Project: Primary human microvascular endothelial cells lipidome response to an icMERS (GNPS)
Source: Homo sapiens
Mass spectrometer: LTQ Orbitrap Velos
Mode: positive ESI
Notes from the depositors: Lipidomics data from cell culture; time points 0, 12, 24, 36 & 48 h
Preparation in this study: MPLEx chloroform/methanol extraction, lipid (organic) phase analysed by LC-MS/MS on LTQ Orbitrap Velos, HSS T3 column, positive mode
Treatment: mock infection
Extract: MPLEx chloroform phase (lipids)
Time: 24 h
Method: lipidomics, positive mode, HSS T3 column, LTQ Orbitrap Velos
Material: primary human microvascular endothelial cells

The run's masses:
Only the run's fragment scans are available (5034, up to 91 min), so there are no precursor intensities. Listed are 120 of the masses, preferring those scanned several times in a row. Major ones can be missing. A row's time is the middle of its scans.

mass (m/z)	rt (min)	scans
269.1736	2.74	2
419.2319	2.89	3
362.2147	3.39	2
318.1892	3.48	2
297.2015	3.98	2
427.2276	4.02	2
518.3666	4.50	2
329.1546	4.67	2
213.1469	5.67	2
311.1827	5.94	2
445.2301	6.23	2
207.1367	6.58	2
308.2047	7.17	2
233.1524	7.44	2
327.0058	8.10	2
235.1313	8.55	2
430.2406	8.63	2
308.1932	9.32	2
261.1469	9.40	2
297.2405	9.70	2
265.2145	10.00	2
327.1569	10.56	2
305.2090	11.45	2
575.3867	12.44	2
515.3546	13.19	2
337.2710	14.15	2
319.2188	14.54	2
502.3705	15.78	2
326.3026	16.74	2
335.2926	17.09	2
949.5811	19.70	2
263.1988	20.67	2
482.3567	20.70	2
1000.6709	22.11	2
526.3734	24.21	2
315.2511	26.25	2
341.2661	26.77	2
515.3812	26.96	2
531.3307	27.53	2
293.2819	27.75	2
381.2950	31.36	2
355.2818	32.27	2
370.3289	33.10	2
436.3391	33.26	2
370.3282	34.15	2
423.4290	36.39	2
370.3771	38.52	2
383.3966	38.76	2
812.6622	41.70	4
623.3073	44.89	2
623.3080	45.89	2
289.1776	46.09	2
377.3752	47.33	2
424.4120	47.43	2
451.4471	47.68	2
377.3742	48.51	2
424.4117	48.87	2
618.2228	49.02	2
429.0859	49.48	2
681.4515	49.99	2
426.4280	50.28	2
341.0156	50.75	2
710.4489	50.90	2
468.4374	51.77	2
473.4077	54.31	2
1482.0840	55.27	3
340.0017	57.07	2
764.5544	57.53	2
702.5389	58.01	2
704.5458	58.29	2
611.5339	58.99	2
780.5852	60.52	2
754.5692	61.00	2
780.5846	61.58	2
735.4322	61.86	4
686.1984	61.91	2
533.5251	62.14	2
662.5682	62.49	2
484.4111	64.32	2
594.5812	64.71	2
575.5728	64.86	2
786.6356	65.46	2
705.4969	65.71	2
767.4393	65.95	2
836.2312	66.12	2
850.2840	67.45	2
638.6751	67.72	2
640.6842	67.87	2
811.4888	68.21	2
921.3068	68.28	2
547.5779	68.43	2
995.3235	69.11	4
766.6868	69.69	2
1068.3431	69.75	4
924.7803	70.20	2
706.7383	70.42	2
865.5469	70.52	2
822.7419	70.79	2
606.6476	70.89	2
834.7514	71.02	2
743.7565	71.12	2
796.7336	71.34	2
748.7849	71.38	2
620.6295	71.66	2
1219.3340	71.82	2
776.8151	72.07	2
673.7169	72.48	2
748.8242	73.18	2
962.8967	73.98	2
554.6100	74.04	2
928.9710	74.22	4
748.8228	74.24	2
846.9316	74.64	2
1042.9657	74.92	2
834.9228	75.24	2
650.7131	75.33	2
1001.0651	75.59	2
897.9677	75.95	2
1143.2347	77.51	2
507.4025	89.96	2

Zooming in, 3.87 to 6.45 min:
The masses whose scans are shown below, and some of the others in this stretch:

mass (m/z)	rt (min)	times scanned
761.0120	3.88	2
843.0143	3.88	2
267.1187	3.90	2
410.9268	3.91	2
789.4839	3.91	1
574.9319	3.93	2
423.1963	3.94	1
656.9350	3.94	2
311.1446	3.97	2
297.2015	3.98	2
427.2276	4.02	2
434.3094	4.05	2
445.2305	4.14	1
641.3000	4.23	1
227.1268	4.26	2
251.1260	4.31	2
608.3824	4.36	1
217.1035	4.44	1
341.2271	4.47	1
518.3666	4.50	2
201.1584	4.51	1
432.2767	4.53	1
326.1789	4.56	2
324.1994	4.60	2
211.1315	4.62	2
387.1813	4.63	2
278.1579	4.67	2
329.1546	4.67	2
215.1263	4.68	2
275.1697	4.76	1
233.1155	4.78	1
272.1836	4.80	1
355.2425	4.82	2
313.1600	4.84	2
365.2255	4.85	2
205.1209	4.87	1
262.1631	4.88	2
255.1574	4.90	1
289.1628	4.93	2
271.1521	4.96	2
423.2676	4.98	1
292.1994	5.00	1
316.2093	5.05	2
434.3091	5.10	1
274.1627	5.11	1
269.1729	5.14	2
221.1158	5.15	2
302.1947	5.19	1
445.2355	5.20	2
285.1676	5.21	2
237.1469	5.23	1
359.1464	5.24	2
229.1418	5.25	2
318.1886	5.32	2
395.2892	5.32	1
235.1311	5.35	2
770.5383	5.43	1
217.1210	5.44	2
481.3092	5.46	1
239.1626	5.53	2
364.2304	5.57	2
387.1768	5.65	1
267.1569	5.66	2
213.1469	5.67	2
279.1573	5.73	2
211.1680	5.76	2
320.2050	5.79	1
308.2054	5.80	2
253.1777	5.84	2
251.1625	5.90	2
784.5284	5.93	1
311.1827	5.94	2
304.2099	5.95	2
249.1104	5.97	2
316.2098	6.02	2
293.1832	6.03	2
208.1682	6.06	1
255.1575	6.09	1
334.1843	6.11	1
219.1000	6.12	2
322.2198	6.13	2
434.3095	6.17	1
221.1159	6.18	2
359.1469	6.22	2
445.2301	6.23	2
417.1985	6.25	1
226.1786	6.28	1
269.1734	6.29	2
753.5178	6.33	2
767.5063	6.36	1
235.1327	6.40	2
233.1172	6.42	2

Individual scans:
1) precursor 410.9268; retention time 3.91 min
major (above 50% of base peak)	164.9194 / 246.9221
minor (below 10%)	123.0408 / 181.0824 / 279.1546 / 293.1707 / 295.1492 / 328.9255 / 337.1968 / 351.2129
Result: Reads as inorganic or metal-containing ion. (p = 0.80)

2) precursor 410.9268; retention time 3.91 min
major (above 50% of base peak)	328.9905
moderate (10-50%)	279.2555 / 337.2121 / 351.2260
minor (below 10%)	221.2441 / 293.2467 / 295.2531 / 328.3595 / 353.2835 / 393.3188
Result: Reads as inorganic or metal-containing ion. This scan alone may not settle the call. (p = 0.78)

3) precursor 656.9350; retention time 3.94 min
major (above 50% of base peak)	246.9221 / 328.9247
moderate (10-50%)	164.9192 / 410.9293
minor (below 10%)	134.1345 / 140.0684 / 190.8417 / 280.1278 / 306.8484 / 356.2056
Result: Reads as inorganic or metal-containing ion. (p = 0.80)

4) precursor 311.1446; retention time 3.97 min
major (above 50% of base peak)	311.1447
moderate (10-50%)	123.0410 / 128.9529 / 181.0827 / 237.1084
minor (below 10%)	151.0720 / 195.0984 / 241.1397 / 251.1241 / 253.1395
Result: Ion formula probably C14H24NaO6+. (p = 0.59).
Fragment ions:
  m/z 123.0410 C5H8NaO2+
  m/z 151.0720 C7H12NaO2+
  m/z 181.0827 C8H14NaO3+
  m/z 195.0984 C9H16NaO3+
  m/z 237.1084 C11H18NaO4+ loss of C3H6O2
  m/z 241.1397 C11H22NaO4+ loss of C3H2O2
  m/z 251.1241 C12H20NaO4+ loss of C2H4O2
  m/z 253.1395 C12H22NaO4+ loss of C2H2O2
  m/z 311.1447 C14H24NaO6+ (precursor)

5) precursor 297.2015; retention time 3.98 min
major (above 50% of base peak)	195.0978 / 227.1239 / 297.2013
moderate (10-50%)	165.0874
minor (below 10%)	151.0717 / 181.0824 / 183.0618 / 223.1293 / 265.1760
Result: Unassigned.

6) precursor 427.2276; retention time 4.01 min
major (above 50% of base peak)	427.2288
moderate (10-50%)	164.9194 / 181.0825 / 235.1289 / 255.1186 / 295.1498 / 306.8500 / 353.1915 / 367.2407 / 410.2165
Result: Likely formula C20H36O8 ([M+Na]+, ion C20H36NaO8+). (p = 0.93).
Fragment ions:
  m/z 181.0825 C8H14NaO3+
  m/z 235.1289 C12H20NaO3+
  m/z 255.1186 C11H20NaO5+
  m/z 295.1498 C14H24NaO5+
  m/z 353.1915 C17H30NaO6+ loss of C3H6O2
  m/z 427.2288 C20H36NaO8+ (precursor)

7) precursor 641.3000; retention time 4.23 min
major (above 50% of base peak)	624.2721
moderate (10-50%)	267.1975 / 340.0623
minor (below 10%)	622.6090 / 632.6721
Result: Ranked ion formulas (unconfirmed): C32H46N2NaO10+, score 0.25.

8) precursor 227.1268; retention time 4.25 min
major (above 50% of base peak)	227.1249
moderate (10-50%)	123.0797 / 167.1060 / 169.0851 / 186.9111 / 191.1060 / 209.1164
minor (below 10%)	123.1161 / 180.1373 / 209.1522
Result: Likely formula C12H18O4 ([M+H]+, ion C12H19O4+). This scan alone may not settle the call. (p = 0.82).
Fragment ions:
  m/z 123.0797 C8H11O+
  m/z 123.1161 C9H15+
  m/z 167.1060 C10H15O2+ loss of C2H4O2
  m/z 169.0851 C9H13O3+ loss of C3H6O
  m/z 191.1060 C12H15O2+ loss of 2 H2O
  m/z 209.1164 C12H17O3+ loss of H2O
  m/z 227.1249 C12H19O4+ (precursor)

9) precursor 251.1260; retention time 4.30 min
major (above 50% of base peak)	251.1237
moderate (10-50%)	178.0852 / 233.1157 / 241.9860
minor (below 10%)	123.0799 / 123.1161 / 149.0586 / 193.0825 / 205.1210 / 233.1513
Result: Losses from the precursor: H2O to 233.1157, CH2O2 to 205.1210. By mass alone: 123.1161 C9H15+, 123.0799 C8H11O+.

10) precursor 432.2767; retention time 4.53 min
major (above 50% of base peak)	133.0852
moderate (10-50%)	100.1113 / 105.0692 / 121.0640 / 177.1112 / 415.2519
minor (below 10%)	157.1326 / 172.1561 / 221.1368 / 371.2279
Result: [M+NH4]+ of C18H38O10, probably Nonaethylene glycol, OCCOCCOCCOCCOCCOCCOCCOCCOCCO. (p = 0.75). Class: Organooxygen compounds.
Fragment ions:
  m/z 105.0692 C8H9+
  m/z 121.0640 C8H9O+
  m/z 133.0852 C6H13O3+ (*CCOCCOCCO)
  m/z 177.1112 C8H17O4+ (*CCOCCOCCOCCO)
  m/z 221.1368 C10H21O5+ (*CCOCCOCCOCCOCCO)
  m/z 415.2519 C18H39O10+ loss of NH3
Candidates for C18H38O10 [M+NH4]+, with the chance of each:
  Nonaethylene glycol, OCCOCCOCCOCCOCCOCCOCCOCCOCCO (0.75)
  not listed (0.25)

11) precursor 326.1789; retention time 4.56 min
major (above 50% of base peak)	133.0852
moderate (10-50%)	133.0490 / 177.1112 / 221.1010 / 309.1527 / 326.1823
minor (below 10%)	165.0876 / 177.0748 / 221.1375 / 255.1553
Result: [M+NH4]+ of C13H24O8; a weak lead is 1,3,6,9,12,15,18-heptaoxacycloicosan-2-one, O=C1OCCOCCOCCOCCOCCOCCO1 or something close to it. (p = 0.51).
Fragment ions:
  m/z 133.0490 C5H9O4+
  m/z 133.0852 C6H13O3+
  m/z 177.0748 C7H13O5+
  m/z 177.1112 C8H17O4+
  m/z 221.1010 C9H17O6+
  m/z 221.1375 C10H21O5+
  m/z 309.1527 C13H25O8+ loss of NH3
  m/z 326.1823 C13H28NO8+ (precursor)
Candidates for C13H24O8 [M+NH4]+, with the chance of each:
  1,3,6,9,12,15,18-heptaoxacycloicosan-2-one, O=C1OCCOCCOCCOCCOCCOCCO1 (0.41)
  1,4,7,10,13,16-hexaoxacyclooctadecane-2-carboxylic acid, O=C(O)C1COCCOCCOCCOCCOCCO1 (0.05)
  not listed (0.54)

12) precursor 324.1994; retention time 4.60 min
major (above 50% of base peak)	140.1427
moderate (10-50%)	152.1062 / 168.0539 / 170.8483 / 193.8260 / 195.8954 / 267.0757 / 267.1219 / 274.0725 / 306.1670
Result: By mass alone: 152.1062 C9H14NO+, 140.1427 C9H18N+. Ranked ion formulas (unconfirmed): C14H30NO7+, score 0.11.

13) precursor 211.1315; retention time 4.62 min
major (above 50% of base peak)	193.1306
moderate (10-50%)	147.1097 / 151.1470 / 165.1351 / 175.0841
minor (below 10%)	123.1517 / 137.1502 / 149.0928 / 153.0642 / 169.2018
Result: Ion formula C12H19O3+; adduct and structure open. This scan alone may not settle the call. Much of the strong signal is not assigned to this ion.

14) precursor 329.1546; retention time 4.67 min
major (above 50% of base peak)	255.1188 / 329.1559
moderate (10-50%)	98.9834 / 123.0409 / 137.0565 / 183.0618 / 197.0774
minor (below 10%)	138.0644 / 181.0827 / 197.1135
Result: Losses from the precursor: C5H8O4 to 197.1135. Ranked ion formulas (unconfirmed): C14H26NaO7+, score 0.18.

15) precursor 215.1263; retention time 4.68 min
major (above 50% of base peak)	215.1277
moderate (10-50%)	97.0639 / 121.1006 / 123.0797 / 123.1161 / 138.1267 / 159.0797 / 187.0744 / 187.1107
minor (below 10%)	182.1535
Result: Ion formula probably C11H19O4+. The call may need more than this one scan.

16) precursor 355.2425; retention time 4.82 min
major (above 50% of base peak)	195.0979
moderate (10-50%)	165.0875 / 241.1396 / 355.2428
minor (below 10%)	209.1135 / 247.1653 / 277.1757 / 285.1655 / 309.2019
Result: Ranked ion formulas (unconfirmed): C18H36NaO5+, score 0.16.

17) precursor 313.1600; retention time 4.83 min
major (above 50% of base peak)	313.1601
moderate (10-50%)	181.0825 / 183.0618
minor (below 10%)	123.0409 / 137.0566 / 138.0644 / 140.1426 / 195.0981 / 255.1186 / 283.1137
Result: Likely formula C14H26O6 ([M+Na]+, ion C14H26NaO6+). (p = 0.88).
Fragment ions:
  m/z 123.0409 C5H8NaO2+
  m/z 137.0566 C6H10NaO2+
  m/z 181.0825 C8H14NaO3+
  m/z 183.0618 C7H12NaO4+
  m/z 195.0981 C9H16NaO3+
  m/z 255.1186 C11H20NaO5+ loss of C3H6O
  m/z 283.1137 C12H20NaO6+ loss of C2H6
  m/z 313.1601 C14H26NaO6+ (precursor)

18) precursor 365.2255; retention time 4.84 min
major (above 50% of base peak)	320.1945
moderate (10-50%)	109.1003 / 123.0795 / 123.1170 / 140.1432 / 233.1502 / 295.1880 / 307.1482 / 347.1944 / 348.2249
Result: By mass alone: 140.1432 C9H18N+, 123.0795 C8H11O+, 109.1003 C8H13+.

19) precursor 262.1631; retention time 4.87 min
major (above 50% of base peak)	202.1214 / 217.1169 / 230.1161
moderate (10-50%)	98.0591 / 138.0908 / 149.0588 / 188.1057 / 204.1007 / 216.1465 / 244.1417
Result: Unassigned.

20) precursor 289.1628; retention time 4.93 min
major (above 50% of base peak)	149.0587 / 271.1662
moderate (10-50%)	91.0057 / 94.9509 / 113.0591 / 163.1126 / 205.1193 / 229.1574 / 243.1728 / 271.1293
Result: Ion formula probably C14H25O6+. This ion alone may not settle the call.

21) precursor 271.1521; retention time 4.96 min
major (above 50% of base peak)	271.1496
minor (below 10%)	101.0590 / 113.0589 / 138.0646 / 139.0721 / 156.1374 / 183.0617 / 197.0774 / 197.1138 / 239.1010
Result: By mass alone: 113.0589 C6H9O2+, 101.0590 C5H9O2+.

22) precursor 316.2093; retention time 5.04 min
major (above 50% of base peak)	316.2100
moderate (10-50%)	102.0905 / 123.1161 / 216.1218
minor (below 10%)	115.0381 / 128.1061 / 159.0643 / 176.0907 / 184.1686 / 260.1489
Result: [M+H]+ of C16H29NO5; a weak lead is COC(=O)CCC(=O)OCCN1C(C)(C)CC(O)CC1(C)C or something close to it. (p = 0.52). Class: Fatty Acyls.
Fragment ions:
  m/z 102.0905 C5H12NO+
  m/z 115.0381 C5H7O3+
  m/z 123.1161 C9H15+
  m/z 128.1061 C7H14NO+
  m/z 159.0643 C7H11O4+
  m/z 176.0907 C7H14NO4+
  m/z 184.1686 C11H22NO+
  m/z 216.1218 C10H18NO4+
  m/z 316.2100 C16H30NO5+ (precursor)
Candidates for C16H29NO5 [M+H]+, with the chance of each:
  COC(=O)CCC(=O)OCCN1C(C)(C)CC(O)CC1(C)C (0.44)
  C=C(CC(=O)OC)OOCCN1C(C)(C)CC(O)CC1(C)C (0.07)
  COC(=O)CCC(=O)OCCN1C(C)(C)CCC(O)C1(C)C (0.05)
  not listed (0.44)

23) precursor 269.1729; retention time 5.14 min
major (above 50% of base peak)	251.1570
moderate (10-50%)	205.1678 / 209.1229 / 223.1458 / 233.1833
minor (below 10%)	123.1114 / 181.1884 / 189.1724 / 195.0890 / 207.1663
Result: Ion formula C15H25O4+; adduct and structure open. This scan alone may not settle the call. Much of the strong signal is not assigned to this ion.

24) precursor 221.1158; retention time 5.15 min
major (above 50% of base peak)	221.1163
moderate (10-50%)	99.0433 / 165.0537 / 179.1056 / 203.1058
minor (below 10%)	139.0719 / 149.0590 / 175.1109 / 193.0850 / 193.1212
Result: Ion formula C13H17O3+; adduct and structure open. (p = 1.00).
Fragment ions:
  m/z 99.0433 C5H7O2+
  m/z 149.0590 C9H9O2+ loss of C4H8O
  m/z 165.0537 C9H9O3+ loss of C4H8
  m/z 175.1109 C12H15O+ loss of CH2O2
  m/z 179.1056 C11H15O2+ loss of C2H2O
  m/z 193.0850 C11H13O3+ loss of C2H4
  m/z 193.1212 C12H17O2+ loss of CO
  m/z 203.1058 C13H15O2+ loss of H2O
  m/z 221.1163 C13H17O3+ (precursor)

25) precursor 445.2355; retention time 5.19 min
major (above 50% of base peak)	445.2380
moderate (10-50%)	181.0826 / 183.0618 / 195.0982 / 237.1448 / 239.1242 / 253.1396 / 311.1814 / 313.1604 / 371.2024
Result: Ion formula probably C20H38NaO9+. (p = 0.69).
Fragment ions:
  m/z 181.0826 C8H14NaO3+
  m/z 183.0618 C7H12NaO4+
  m/z 195.0982 C9H16NaO3+
  m/z 237.1448 C12H22NaO3+
  m/z 239.1242 C11H20NaO4+
  m/z 253.1396 C12H22NaO4+
  m/z 311.1814 C15H28NaO5+
  m/z 313.1604 C14H26NaO6+
  m/z 371.2024 C17H32NaO7+ loss of C3H6O2
  m/z 445.2380 C20H38NaO9+ (precursor)

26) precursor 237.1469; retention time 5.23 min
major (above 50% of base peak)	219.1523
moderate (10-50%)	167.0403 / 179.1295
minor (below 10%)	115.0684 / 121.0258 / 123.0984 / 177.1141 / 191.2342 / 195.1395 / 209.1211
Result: Ion formula C14H21O3+; adduct and structure open. This scan alone may not settle the call. Much of the strong signal is not assigned to this ion.

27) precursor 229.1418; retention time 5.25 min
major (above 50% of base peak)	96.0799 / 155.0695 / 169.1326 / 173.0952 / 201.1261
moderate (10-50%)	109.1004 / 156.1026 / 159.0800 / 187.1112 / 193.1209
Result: Ion formula probably C12H21O4+. The call may need more than this one scan.

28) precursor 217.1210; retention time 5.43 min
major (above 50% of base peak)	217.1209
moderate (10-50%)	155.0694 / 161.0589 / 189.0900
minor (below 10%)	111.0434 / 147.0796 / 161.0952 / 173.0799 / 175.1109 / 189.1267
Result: Ion formula C14H17O2+; adduct and structure open. (p = 0.98).
Fragment ions:
  m/z 111.0434 C6H7O2+
  m/z 147.0796 C10H11O+ loss of C4H6O
  m/z 161.0589 C10H9O2+ loss of C4H8
  m/z 161.0952 C11H13O+ loss of C3H4O
  m/z 175.1109 C12H15O+ loss of C2H2O
  m/z 189.0900 C12H13O2+ loss of C2H4
  m/z 189.1267 C13H17O+ loss of CO
  m/z 217.1209 C14H17O2+ (precursor)

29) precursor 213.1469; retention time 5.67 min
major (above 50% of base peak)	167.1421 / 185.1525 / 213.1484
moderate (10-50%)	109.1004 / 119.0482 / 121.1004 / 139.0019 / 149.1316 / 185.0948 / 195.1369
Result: Ion formula C12H21O3+; adduct and structure open. (p = 1.00).
Fragment ions:
  m/z 109.1004 C8H13+
  m/z 121.1004 C9H13+ loss of C3H8O3
  m/z 149.1316 C11H17+ loss of CH2O2 + H2O
  m/z 167.1421 C11H19O+ loss of CH2O2
  m/z 185.1525 C11H21O2+ loss of CO
  m/z 195.1369 C12H19O2+ loss of H2O
  m/z 213.1484 C12H21O3+ (precursor)

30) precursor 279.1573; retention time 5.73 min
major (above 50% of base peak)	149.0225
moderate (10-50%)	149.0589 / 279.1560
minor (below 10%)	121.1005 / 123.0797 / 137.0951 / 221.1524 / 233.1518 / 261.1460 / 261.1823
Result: Ion formula C16H23O4+; adduct and structure open. (p = 1.00). Class: Benzene and substituted derivatives.
Fragment ions:
  m/z 123.0797 C8H11O+
  m/z 137.0951 C9H13O+
  m/z 149.0225 C8H5O3+
  m/z 149.0589 C9H9O2+
  m/z 221.1524 C14H21O2+ loss of C2H2O2
  m/z 233.1518 C15H21O2+ loss of CH2O2
  m/z 261.1460 C16H21O3+ loss of H2O
  m/z 279.1560 C16H23O4+ (precursor)

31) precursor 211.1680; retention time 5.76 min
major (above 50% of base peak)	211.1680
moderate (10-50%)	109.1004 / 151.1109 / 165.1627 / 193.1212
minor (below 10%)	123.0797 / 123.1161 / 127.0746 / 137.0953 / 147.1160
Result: Likely formula C13H22O2 ([M+H]+, ion C13H23O2+). (p = 0.96).
Fragment ions:
  m/z 109.1004 C8H13+
  m/z 123.0797 C8H11O+ loss of C5H12O
  m/z 123.1161 C9H15+ loss of C4H8O2
  m/z 127.0746 C7H11O2+ loss of C6H12
  m/z 137.0953 C9H13O+ loss of C4H10O
  m/z 147.1160 C11H15+
  m/z 151.1109 C10H15O+ loss of C3H8O
  m/z 165.1627 C12H21+ loss of CH2O2
  m/z 211.1680 C13H23O2+ (precursor)

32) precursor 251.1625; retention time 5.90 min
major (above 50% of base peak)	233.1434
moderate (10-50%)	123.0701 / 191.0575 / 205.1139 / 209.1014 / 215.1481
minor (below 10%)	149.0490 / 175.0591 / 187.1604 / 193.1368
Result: Ion formula C15H23O3+; adduct and structure open. This scan alone may not settle the call. Much of the strong signal is not assigned to this ion.

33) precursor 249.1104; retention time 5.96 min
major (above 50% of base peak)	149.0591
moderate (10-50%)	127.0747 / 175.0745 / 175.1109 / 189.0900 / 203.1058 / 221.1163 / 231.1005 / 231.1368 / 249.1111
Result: Ion formula C14H17O4+; adduct and structure open. (p = 1.00).
Fragment ions:
  m/z 127.0747 C7H11O2+
  m/z 149.0591 C9H9O2+
  m/z 175.0745 C11H11O2+ loss of C3H6O2
  m/z 175.1109 C12H15O+ loss of C2H2O3
  m/z 189.0900 C12H13O2+ loss of C2H4O2
  m/z 203.1058 C13H15O2+ loss of CH2O2
  m/z 221.1163 C13H17O3+ loss of CO
  m/z 231.1005 C14H15O3+ loss of H2O
  m/z 249.1111 C14H17O4+ (precursor)

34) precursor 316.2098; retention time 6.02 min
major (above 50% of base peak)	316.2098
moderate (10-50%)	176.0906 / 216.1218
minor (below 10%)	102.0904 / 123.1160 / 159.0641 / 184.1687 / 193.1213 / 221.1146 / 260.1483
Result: Tentatively COC(=O)CCC(=O)OCCN1C(C)(C)CC(O)CC1(C)C (C16H29NO5, [M+H]+). (p = 0.64).
Fragment ions:
  m/z 102.0904 C5H12NO+
  m/z 159.0641 C7H11O4+
  m/z 176.0906 C7H14NO4+
  m/z 216.1218 C10H18NO4+
  m/z 316.2098 C16H30NO5+ (precursor)
Candidates for C16H29NO5 [M+H]+, with the chance of each:
  COC(=O)CCC(=O)OCCN1C(C)(C)CC(O)CC1(C)C (0.64)
  C=C(CC(=O)OC)OOCCN1C(C)(C)CC(O)CC1(C)C (0.06)
  COC(=O)CCC(=O)OCCN1C(C)(C)CCC(O)C1(C)C (0.03)
  not listed (0.27)

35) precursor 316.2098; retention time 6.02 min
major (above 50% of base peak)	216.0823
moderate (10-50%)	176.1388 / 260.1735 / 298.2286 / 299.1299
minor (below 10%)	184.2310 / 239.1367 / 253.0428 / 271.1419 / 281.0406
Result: Ion formula C16H30NO5+; adduct and structure open. This scan alone may not settle the call. Much of the strong signal is not assigned to this ion.

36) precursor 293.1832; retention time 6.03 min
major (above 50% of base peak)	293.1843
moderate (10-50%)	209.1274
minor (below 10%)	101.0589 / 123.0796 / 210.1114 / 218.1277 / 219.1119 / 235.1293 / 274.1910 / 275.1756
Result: Likely formula C16H24N2O3 ([M+H]+, ion C16H25N2O3+). (p = 0.89).
Fragment ions:
  m/z 101.0589 C5H9O2+
  m/z 123.0796 C8H11O+
  m/z 209.1274 C11H17N2O2+ loss of C5H8O
  m/z 210.1114 C11H16NO3+ loss of C5H9N
  m/z 219.1119 C12H15N2O2+ loss of C4H10O
  m/z 293.1843 C16H25N2O3+ (precursor)

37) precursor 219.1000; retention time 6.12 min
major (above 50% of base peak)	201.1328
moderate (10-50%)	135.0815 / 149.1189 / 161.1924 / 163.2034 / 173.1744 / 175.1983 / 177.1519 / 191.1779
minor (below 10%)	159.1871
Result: Ion formula C13H15O3+; adduct and structure open. This scan alone may not settle the call. Much of the strong signal is not assigned to this ion.

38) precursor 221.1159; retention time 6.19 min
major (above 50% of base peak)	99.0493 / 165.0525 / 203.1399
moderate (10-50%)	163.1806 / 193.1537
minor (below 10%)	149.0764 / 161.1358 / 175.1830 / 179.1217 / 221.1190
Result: Ion formula C13H17O3+; adduct and structure open. This scan alone may not settle the call. Much of the strong signal is not assigned to this ion.

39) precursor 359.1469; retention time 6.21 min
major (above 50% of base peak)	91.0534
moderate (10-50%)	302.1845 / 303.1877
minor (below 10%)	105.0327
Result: Ion formula C20H23O6+; adduct and structure open. This scan alone may not settle the call. (p = 0.93).
Fragment ions:
  m/z 91.0534 C7H7+
  m/z 105.0327 C7H5O+

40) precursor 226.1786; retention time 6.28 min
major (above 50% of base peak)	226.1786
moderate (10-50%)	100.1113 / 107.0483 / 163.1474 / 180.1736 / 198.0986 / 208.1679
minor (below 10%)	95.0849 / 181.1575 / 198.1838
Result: Ion formula C13H24NO2+; adduct and structure open. (p = 0.98).
Fragment ions:
  m/z 95.0849 C7H11+
  m/z 100.1113 C6H14N+
  m/z 107.0483 C7H7O+
  m/z 163.1474 C12H19+ loss of CH5NO2
  m/z 180.1736 C12H22N+ loss of CH2O2
  m/z 181.1575 C12H21O+ loss of CH3NO
  m/z 198.1838 C12H24NO+ loss of CO
  m/z 208.1679 C13H22NO+ loss of H2O
  m/z 226.1786 C13H24NO2+ (precursor)

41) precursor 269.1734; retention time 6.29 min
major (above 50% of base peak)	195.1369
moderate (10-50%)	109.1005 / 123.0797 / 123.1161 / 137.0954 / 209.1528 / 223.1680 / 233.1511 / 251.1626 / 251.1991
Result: Losses from the precursor: H2O to 251.1626, CH2O2 to 223.1680, C2H4O2 to 209.1528, C6H10O4 to 123.1161. By mass alone: 137.0954 C9H13O+, 123.1161 C9H15+, 123.0797 C8H11O+, 109.1005 C8H13+.

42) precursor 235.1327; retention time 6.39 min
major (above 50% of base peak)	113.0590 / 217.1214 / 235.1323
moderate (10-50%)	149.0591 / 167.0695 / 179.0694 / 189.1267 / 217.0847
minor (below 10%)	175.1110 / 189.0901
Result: Likely formula C14H18O3 ([M+H]+, ion C14H19O3+). (p = 0.93).
Fragment ions:
  m/z 113.0590 C6H9O2+
  m/z 149.0591 C9H9O2+ loss of C5H10O
  m/z 167.0695 C9H11O3+ loss of C5H8
  m/z 175.1110 C12H15O+ loss of C2H4O2
  m/z 179.0694 C10H11O3+ loss of C4H8
  m/z 189.0901 C12H13O2+ loss of C2H6O
  m/z 189.1267 C13H17O+ loss of CH2O2
  m/z 217.1214 C14H17O2+ loss of H2O
  m/z 235.1323 C14H19O3+ (precursor)

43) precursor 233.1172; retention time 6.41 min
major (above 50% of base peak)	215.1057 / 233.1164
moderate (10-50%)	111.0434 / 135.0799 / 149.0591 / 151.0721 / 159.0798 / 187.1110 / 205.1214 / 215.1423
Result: By mass alone: 135.0799 C9H11O+, 111.0434 C6H7O2+.

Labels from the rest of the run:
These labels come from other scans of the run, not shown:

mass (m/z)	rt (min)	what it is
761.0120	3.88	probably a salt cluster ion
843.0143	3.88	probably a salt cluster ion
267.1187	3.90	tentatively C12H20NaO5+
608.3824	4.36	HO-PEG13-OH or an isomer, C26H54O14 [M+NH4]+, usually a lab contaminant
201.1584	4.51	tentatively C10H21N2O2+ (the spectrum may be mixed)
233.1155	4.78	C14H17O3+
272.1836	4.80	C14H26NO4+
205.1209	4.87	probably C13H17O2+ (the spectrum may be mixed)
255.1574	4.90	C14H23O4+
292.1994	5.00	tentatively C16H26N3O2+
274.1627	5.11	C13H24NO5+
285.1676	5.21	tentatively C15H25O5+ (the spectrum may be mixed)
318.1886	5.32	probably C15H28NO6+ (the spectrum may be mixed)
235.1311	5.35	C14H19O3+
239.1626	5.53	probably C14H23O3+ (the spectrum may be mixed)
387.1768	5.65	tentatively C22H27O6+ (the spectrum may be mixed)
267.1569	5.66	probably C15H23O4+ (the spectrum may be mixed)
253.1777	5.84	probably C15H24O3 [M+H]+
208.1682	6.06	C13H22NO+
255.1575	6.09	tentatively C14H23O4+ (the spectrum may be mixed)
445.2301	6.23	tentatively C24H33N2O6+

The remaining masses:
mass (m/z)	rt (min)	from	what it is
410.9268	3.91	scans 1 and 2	probably an inorganic or metal-containing ion
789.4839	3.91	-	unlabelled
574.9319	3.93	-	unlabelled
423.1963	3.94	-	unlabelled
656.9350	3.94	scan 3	probably an inorganic or metal-containing ion
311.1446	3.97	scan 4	tentatively C14H24NaO6+
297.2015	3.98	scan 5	unlabelled
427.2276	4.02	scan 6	probably C20H36O8 [M+Na]+
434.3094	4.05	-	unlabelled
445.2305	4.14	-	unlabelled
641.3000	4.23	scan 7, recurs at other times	unlabelled (perhaps background, or a peak's tail)
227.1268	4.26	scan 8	probably C12H18O4 [M+H]+
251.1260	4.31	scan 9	unlabelled
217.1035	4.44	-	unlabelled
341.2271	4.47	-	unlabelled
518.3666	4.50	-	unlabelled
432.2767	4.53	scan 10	likely Nonaethylene glycol, C18H38O10 [M+NH4]+, usually a lab contaminant
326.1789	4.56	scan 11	tentatively 1,3,6,9,12,15,18-heptaoxacycloicosan-2-one or an isomer, C13H24O8 [M+NH4]+, usually a lab contaminant
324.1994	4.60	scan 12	unlabelled
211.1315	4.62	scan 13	probably C12H19O3+ (the spectrum may be mixed)
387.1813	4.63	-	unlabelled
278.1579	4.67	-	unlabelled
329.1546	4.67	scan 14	unlabelled
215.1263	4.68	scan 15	tentatively C11H19O4+
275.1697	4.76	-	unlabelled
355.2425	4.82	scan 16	unlabelled
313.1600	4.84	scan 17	probably C14H26O6 [M+Na]+
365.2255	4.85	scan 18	unlabelled
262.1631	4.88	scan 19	unlabelled
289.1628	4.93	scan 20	tentatively C14H25O6+
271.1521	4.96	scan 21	unlabelled
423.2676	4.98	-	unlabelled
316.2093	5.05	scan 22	tentatively COC(=O)CCC(=O)OCCN1C(C)(C)CC(O)CC1(C)C or an isomer, C16H29NO5 [M+H]+, usually a lab contaminant
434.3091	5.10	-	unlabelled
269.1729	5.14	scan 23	probably C15H25O4+ (the spectrum may be mixed)
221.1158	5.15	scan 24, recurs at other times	C13H17O3+ (perhaps background, or a peak's tail)
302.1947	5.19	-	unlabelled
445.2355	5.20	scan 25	tentatively C20H38NaO9+
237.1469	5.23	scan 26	probably C14H21O3+ (the spectrum may be mixed)
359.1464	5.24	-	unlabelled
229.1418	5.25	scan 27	tentatively C12H21O4+
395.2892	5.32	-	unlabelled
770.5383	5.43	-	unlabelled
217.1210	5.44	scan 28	C14H17O2+
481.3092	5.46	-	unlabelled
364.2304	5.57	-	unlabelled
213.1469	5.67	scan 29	C12H21O3+
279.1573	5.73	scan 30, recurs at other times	C16H23O4+ (perhaps background, or a peak's tail)
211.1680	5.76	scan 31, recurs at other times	probably C13H22O2 [M+H]+ (perhaps background, or a peak's tail)
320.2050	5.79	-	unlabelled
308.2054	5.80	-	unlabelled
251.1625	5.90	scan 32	probably C15H23O3+ (the spectrum may be mixed)
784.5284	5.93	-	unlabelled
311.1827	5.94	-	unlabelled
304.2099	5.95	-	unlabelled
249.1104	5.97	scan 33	C14H17O4+
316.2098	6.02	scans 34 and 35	tentatively COC(=O)CCC(=O)OCCN1C(C)(C)CC(O)CC1(C)C, C16H29NO5 [M+H]+, usually a lab contaminant
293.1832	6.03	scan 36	probably C16H24N2O3 [M+H]+
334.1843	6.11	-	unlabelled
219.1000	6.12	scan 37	probably C13H15O3+ (the spectrum may be mixed)
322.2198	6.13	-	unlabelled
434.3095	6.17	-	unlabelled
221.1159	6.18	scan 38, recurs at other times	probably C13H17O3+ (the spectrum may be mixed) (perhaps background, or a peak's tail)
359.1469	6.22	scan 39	probably C20H23O6+
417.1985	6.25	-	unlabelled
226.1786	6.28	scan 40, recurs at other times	C13H24NO2+ (perhaps background, or a peak's tail)
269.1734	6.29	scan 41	unlabelled
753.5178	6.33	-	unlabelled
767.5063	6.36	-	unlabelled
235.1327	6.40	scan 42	probably C14H18O3 [M+H]+
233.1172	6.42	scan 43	unlabelled